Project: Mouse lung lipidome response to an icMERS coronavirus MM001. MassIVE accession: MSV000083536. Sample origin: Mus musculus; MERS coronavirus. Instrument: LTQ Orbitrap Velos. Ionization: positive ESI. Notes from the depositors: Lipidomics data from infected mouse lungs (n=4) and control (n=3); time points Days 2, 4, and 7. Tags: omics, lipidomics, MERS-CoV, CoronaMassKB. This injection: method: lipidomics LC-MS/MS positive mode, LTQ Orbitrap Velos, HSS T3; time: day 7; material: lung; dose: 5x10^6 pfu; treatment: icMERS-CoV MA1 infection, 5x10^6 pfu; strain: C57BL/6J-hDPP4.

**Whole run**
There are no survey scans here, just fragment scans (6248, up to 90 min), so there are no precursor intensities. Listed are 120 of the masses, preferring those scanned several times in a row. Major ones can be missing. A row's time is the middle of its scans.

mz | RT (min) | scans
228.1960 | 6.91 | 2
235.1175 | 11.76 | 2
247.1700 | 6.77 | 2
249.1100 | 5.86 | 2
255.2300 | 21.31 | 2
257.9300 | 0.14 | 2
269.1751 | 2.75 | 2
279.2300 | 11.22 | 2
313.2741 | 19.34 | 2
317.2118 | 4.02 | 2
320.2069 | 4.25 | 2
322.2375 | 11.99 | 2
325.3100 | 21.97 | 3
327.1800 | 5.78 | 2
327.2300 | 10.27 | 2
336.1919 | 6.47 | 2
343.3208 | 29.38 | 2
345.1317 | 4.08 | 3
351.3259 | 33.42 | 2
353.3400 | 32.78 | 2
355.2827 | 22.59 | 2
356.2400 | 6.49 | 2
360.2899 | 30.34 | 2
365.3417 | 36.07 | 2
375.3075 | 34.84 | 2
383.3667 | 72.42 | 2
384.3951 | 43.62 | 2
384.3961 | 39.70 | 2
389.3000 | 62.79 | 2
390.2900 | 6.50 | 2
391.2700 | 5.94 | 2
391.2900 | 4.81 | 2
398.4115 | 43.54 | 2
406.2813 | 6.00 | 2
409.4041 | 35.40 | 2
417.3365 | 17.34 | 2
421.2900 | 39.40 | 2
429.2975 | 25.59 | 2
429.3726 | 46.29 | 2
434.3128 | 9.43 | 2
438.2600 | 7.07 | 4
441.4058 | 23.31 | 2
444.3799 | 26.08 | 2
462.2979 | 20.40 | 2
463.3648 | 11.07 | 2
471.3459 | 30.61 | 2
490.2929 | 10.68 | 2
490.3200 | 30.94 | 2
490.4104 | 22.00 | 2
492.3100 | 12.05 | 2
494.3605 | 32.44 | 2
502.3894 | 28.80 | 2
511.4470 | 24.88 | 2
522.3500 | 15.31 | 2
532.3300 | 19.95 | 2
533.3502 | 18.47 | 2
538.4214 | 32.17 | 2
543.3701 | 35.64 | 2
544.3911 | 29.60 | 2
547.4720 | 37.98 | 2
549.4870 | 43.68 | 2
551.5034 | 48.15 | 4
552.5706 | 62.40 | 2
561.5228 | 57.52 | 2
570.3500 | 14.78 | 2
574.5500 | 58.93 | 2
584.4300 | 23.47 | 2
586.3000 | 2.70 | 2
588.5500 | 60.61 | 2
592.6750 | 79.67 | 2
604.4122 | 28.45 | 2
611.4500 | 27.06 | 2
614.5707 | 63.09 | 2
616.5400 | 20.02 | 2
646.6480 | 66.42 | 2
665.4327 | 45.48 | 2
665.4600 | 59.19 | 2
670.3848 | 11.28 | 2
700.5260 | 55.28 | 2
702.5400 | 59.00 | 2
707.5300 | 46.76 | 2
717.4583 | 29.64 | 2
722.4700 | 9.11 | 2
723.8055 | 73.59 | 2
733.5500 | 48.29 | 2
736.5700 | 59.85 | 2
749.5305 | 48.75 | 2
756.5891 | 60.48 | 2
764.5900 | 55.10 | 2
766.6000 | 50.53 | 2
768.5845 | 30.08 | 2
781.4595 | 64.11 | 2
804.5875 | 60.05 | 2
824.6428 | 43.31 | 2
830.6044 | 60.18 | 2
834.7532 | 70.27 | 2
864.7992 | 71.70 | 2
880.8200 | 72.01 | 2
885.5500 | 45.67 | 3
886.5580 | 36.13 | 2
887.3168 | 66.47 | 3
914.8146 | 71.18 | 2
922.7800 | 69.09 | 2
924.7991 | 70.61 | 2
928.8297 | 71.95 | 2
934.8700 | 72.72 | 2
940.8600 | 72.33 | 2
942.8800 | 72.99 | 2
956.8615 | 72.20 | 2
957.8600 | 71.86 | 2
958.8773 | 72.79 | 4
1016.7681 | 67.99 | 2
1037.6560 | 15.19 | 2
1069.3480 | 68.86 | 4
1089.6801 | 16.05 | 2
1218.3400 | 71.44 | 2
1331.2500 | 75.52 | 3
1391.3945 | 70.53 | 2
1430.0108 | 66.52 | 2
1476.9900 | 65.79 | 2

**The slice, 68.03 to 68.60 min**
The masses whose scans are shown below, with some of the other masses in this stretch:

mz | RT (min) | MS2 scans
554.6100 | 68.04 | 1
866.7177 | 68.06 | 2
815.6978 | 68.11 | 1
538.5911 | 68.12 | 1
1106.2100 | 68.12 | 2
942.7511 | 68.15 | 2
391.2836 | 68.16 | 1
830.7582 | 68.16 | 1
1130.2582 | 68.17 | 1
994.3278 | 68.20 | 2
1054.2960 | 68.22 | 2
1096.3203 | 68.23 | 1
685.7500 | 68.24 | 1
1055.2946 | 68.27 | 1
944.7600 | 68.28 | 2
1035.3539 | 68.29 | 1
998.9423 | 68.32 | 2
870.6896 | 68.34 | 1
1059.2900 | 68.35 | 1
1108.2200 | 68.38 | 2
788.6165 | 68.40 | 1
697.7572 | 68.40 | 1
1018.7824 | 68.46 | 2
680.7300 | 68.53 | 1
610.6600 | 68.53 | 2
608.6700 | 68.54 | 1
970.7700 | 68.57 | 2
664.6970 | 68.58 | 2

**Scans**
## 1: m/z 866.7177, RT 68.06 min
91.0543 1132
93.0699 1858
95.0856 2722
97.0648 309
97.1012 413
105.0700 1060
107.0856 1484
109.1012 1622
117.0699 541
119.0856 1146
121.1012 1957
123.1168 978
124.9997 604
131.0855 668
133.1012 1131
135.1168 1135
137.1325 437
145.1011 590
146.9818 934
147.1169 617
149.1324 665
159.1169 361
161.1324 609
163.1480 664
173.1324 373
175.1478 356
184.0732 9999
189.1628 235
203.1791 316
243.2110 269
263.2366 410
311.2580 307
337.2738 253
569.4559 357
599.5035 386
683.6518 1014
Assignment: Small ions: 163.1480 C12H19+, 161.1324 C12H17+, 149.1324 C11H17+, 147.1169 C11H15+, 145.1011 C11H13+, 135.1168 C10H15+, 133.1012 C10H13+, 131.0855 C10H11+, 123.1168 C9H15+, 121.1012 C9H13+, 119.0856 C9H11+, 117.0699 C9H9+, 109.1012 C8H13+, 107.0856 C8H11+, 105.0700 C8H9+, 95.0856 C7H11+, 93.0699 C7H9+, 91.0543 C7H7+.

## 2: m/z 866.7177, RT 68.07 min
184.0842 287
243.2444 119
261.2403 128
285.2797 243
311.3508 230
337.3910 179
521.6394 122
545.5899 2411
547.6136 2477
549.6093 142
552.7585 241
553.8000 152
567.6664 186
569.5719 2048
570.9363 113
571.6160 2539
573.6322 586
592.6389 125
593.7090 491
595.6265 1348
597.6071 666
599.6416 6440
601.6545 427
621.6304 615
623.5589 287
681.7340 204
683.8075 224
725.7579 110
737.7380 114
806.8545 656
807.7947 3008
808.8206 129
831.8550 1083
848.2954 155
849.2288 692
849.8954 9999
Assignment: Composition C55H96NO6+; not identified further. A better scan would help confirm this.

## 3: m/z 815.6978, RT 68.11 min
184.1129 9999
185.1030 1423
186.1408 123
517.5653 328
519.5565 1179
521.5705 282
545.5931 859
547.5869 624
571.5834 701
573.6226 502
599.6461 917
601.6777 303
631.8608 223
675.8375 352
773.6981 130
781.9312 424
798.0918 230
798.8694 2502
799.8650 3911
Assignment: Best ion formula, uncertain: C47H96N2O6P+. (p = 0.55).
Assigned peaks: 184.1129: C13H14N+; 571.5834: C40H75O+; 599.6461: C43H83+

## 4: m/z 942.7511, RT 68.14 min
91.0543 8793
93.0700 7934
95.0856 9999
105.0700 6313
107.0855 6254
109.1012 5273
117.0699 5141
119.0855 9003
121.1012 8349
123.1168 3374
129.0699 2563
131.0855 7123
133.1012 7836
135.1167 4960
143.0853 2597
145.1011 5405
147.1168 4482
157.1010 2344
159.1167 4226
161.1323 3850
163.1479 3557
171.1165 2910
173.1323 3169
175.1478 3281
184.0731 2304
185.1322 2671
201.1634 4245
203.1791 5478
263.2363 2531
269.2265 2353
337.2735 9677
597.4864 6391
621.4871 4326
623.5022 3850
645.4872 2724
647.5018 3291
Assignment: [M+NH4]+ of TG 58:11, C61H96O6 (rule-based lipid annotation). Only the total of carbons and double bonds is known.
Assigned peaks: 91.0543: C7H7+; 93.0700: C7H9+; 95.0856: C7H11+; 105.0700: C8H9+; 107.0855: C8H11+; 109.1012: C8H13+; 117.0699: C9H9+; 119.0855: C9H11+; 121.1012: C9H13+; 123.1168: C9H15+; 129.0699: C10H9+; 131.0855: C10H11+; 133.1012: C10H13+; 135.1167: C10H15+; 143.0853: C11H11+; 145.1011: C11H13+; 147.1168: C11H15+; 157.1010: C12H13+; 159.1167: C12H15+; 161.1323: C12H17+; 163.1479: C12H19+; 171.1165: C13H15+; 173.1323: C13H17+; 175.1478: C13H19+; 185.1322: C14H17+; 201.1634: C15H21+; 203.1791: C15H23+; 263.2363: C18H31O+; 269.2265: C20H29+; 337.2735: C21H37O3+; 597.4864: C39H65O4+; 621.4871: C41H65O4+; 623.5022: C41H67O4+; 645.4872: C43H65O4+; 647.5018: C43H67O4+

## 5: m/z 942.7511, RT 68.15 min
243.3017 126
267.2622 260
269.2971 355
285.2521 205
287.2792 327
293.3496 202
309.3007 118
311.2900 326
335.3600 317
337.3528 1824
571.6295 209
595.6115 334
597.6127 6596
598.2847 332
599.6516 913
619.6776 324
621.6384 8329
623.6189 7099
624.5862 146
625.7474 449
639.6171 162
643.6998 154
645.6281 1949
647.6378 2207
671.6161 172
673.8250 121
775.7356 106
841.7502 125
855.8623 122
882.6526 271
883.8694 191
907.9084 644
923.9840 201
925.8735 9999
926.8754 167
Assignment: Best ion formula, uncertain: C61H100NO6+.

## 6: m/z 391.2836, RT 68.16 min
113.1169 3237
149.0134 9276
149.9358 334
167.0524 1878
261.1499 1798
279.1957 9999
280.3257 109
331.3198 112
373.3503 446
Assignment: C24H39O4+; most likely C24H38O4 as [M+H]+. No structure assigned. Some main peaks are unassigned, so the spectrum may be mixed.

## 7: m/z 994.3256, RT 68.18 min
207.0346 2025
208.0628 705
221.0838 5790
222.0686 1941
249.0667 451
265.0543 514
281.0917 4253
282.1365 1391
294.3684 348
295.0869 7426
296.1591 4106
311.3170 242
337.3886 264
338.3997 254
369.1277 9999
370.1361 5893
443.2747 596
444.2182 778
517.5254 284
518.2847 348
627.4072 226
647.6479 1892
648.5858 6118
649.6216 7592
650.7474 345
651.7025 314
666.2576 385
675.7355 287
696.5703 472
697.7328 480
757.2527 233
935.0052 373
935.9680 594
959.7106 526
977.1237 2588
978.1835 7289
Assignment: Likely siloxane background ion. A better scan would help confirm this. (p = 0.93)

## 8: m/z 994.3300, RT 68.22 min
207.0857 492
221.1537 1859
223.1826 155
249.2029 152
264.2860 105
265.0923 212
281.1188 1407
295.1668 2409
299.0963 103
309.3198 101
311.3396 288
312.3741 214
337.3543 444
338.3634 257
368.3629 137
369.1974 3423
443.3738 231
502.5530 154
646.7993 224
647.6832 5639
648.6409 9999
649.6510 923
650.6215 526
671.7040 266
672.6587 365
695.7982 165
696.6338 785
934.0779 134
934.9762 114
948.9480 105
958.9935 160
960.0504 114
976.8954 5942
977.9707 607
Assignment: Likely siloxane background ion. A better scan would help confirm this. (p = 0.93)

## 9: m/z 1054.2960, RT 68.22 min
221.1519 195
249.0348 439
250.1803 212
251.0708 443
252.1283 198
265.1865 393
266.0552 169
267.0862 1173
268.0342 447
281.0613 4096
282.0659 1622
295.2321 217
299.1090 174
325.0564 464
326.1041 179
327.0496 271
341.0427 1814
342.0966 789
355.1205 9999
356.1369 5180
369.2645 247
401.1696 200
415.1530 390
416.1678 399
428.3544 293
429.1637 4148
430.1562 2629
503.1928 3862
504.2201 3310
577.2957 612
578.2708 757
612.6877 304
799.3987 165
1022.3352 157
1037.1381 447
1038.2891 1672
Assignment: Likely siloxane background ion. A better scan would help confirm this. (p = 0.93)

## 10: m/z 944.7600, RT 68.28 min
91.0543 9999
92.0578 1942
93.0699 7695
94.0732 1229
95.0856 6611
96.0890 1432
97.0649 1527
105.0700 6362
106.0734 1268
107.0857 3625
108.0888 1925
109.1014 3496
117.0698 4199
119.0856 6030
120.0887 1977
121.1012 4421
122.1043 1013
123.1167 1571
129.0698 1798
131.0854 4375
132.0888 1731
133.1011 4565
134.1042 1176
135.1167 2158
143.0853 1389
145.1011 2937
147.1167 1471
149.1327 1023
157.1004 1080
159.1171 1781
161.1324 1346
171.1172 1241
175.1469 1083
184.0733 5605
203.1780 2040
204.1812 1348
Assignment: Small ions: 171.1172 C13H15+, 161.1324 C12H17+, 159.1171 C12H15+, 149.1327 C11H17+, 147.1167 C11H15+, 145.1011 C11H13+, 143.0853 C11H11+, 135.1167 C10H15+, 133.1011 C10H13+, 131.0854 C10H11+, 129.0698 C10H9+, 123.1167 C9H15+, 121.1012 C9H13+, 119.0856 C9H11+, 117.0698 C9H9+, 109.1014 C8H13+, 107.0857 C8H11+, 105.0700 C8H9+, 95.0856 C7H11+, 93.0699 C7H9+, 91.0543 C7H7+. Commonly read as 91.0543 (benzyl or tropylium), though other structures fit.

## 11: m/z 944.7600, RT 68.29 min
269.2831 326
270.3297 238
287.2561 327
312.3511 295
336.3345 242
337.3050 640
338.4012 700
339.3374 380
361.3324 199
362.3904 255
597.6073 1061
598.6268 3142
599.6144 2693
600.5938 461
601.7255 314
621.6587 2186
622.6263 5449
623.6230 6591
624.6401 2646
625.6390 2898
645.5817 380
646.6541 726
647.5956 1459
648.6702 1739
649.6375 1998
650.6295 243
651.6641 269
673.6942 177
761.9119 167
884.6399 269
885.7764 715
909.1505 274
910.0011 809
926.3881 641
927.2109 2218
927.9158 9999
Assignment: Best ion formula, uncertain: C61H100NO6+. The selected precursor is its M+2 isotope peak. (p = 0.74)

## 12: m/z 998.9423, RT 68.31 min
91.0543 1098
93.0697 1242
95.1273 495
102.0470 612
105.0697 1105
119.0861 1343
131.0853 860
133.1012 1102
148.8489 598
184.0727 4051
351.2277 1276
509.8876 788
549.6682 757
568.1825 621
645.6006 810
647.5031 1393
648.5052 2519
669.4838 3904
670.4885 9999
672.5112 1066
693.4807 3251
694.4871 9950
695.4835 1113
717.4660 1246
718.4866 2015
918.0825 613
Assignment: Small ions: 133.1012 C10H13+, 131.0853 C10H11+, 119.0861 C9H11+, 105.0697 C8H9+, 93.0697 C7H9+, 91.0543 C7H7+.

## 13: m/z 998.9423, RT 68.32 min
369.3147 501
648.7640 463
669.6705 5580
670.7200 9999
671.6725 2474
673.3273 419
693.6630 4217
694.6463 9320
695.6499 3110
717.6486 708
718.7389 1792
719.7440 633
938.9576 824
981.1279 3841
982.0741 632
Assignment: Best ion formula, uncertain: C65H124NO5+. A better scan would help confirm this. (p = 0.65).
Assigned peaks: 369.3147: C26H41O+; 670.7200: C47H92N+; 671.6725: C46H87O2+; 718.7389: C48H96NO2+

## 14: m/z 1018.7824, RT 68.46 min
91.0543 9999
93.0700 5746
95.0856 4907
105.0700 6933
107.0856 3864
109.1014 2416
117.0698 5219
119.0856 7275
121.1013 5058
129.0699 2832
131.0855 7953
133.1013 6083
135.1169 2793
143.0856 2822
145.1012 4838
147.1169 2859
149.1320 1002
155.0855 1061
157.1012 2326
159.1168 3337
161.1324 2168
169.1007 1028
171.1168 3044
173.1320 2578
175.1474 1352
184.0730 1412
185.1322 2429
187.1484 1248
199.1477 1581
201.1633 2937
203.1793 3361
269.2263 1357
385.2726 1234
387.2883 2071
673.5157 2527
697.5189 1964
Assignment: C67H104NO6+; most likely C67H100O6 as [M+NH4]+. No structure assigned. (p = 0.97). Class: Glycerolipids.
Assigned peaks: 91.0543: C7H7+; 93.0700: C7H9+; 95.0856: C7H11+; 105.0700: C8H9+; 107.0856: C8H11+; 109.1014: C8H13+; 117.0698: C9H9+; 119.0856: C9H11+; 121.1013: C9H13+; 129.0699: C10H9+; 131.0855: C10H11+; 133.1013: C10H13+; 135.1169: C10H15+; 143.0856: C11H11+; 145.1012: C11H13+; 147.1169: C11H15+; 149.1320: C11H17+; 155.0855: C12H11+; 157.1012: C12H13+; 159.1168: C12H15+; 161.1324: C12H17+; 169.1007: C13H13+; 171.1168: C13H15+; 173.1320: C13H17+; 175.1474: C13H19+; 185.1322: C14H17+; 187.1484: C14H19+; 199.1477: C15H19+; 201.1633: C15H21+; 203.1793: C15H23+; 269.2263: C20H29+; 385.2726: C25H37O3+; 387.2883: C25H39O3+; 673.5157: C45H69O4+; 697.5189: C47H69O4+

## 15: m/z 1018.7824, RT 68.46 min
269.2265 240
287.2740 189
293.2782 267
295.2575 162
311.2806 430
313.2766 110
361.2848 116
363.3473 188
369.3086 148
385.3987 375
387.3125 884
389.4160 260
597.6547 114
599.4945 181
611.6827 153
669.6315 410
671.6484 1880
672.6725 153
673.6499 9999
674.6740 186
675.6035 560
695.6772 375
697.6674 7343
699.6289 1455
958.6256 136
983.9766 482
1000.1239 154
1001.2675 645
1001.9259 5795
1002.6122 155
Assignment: C67H104NO6+; most likely C67H100O6 as [M+NH4]+. No structure assigned. (p = 0.91). Class: Glycerolipids. A better scan would help confirm this.
Assigned peaks: 387.3125: C22H43O5+; 669.6315: C49H81+; 671.6484: C49H83+; 673.6499: C45H85O3+; 675.6035: C47H79O2+; 699.6289: C46H83O4+

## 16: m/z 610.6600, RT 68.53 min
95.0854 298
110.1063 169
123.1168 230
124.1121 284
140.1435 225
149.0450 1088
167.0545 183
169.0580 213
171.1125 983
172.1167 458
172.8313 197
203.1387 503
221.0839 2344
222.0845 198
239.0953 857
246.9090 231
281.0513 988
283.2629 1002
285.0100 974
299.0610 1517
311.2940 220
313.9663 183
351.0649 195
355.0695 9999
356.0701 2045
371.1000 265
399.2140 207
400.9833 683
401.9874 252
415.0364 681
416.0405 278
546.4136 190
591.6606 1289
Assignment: Likely siloxane background ion. (p = 0.95)

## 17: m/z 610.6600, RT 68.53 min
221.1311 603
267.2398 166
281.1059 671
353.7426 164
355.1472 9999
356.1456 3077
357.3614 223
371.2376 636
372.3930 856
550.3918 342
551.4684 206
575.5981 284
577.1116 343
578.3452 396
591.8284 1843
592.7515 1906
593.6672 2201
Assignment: Likely siloxane background ion. A better scan would help confirm this. (p = 0.93)

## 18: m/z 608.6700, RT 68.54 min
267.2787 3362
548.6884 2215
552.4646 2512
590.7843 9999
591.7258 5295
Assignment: Best ion formula, uncertain: C41H86NO+.

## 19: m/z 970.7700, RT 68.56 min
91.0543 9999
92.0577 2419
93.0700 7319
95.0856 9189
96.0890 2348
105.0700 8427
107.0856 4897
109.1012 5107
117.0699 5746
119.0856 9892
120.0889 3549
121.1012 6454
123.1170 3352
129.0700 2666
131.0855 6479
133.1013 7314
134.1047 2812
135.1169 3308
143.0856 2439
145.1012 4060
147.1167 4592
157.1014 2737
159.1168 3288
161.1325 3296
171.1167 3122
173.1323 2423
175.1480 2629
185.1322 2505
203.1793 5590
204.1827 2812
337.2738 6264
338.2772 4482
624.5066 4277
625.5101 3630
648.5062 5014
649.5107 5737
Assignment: Small ions: 173.1323 C13H17+, 171.1167 C13H15+, 161.1325 C12H17+, 159.1168 C12H15+, 157.1014 C12H13+, 147.1167 C11H15+, 145.1012 C11H13+, 143.0856 C11H11+, 135.1169 C10H15+, 133.1013 C10H13+, 131.0855 C10H11+, 129.0700 C10H9+, 123.1170 C9H15+, 121.1012 C9H13+, 119.0856 C9H11+, 117.0699 C9H9+, 109.1012 C8H13+, 107.0856 C8H11+, 105.0700 C8H9+, 95.0856 C7H11+, 93.0700 C7H9+, 91.0543 C7H7+. Commonly read as 91.0543 (benzyl or tropylium), though other structures fit.

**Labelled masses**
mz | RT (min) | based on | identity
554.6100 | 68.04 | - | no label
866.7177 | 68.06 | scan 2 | probably C55H96NO6+
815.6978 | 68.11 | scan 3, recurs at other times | tentatively C47H96N2O6P+ (perhaps background, or a peak's tail)
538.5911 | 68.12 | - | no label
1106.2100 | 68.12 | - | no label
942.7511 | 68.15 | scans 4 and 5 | TG 58:11, C61H96O6 [M+NH4]+
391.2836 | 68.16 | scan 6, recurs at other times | probably C24H38O4 [M+H]+ (the spectrum may be mixed) (perhaps background, or a peak's tail)
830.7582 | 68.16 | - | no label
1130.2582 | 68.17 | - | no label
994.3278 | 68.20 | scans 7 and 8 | probably a siloxane background ion
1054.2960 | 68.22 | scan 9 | probably a siloxane background ion
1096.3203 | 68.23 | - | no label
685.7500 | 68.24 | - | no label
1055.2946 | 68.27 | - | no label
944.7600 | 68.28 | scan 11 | perhaps an isotope peak of C61H100NO6+
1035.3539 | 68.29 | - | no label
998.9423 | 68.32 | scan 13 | tentatively C65H124NO5+
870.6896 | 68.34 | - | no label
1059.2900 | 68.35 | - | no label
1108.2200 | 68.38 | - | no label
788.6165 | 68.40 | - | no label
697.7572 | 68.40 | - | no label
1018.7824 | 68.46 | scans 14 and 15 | probably C67H100O6 [M+NH4]+
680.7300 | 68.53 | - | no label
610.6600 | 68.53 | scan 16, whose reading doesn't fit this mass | no label
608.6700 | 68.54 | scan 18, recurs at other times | tentatively C41H86NO+ (perhaps background, or a peak's tail)
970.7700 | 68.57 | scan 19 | no label
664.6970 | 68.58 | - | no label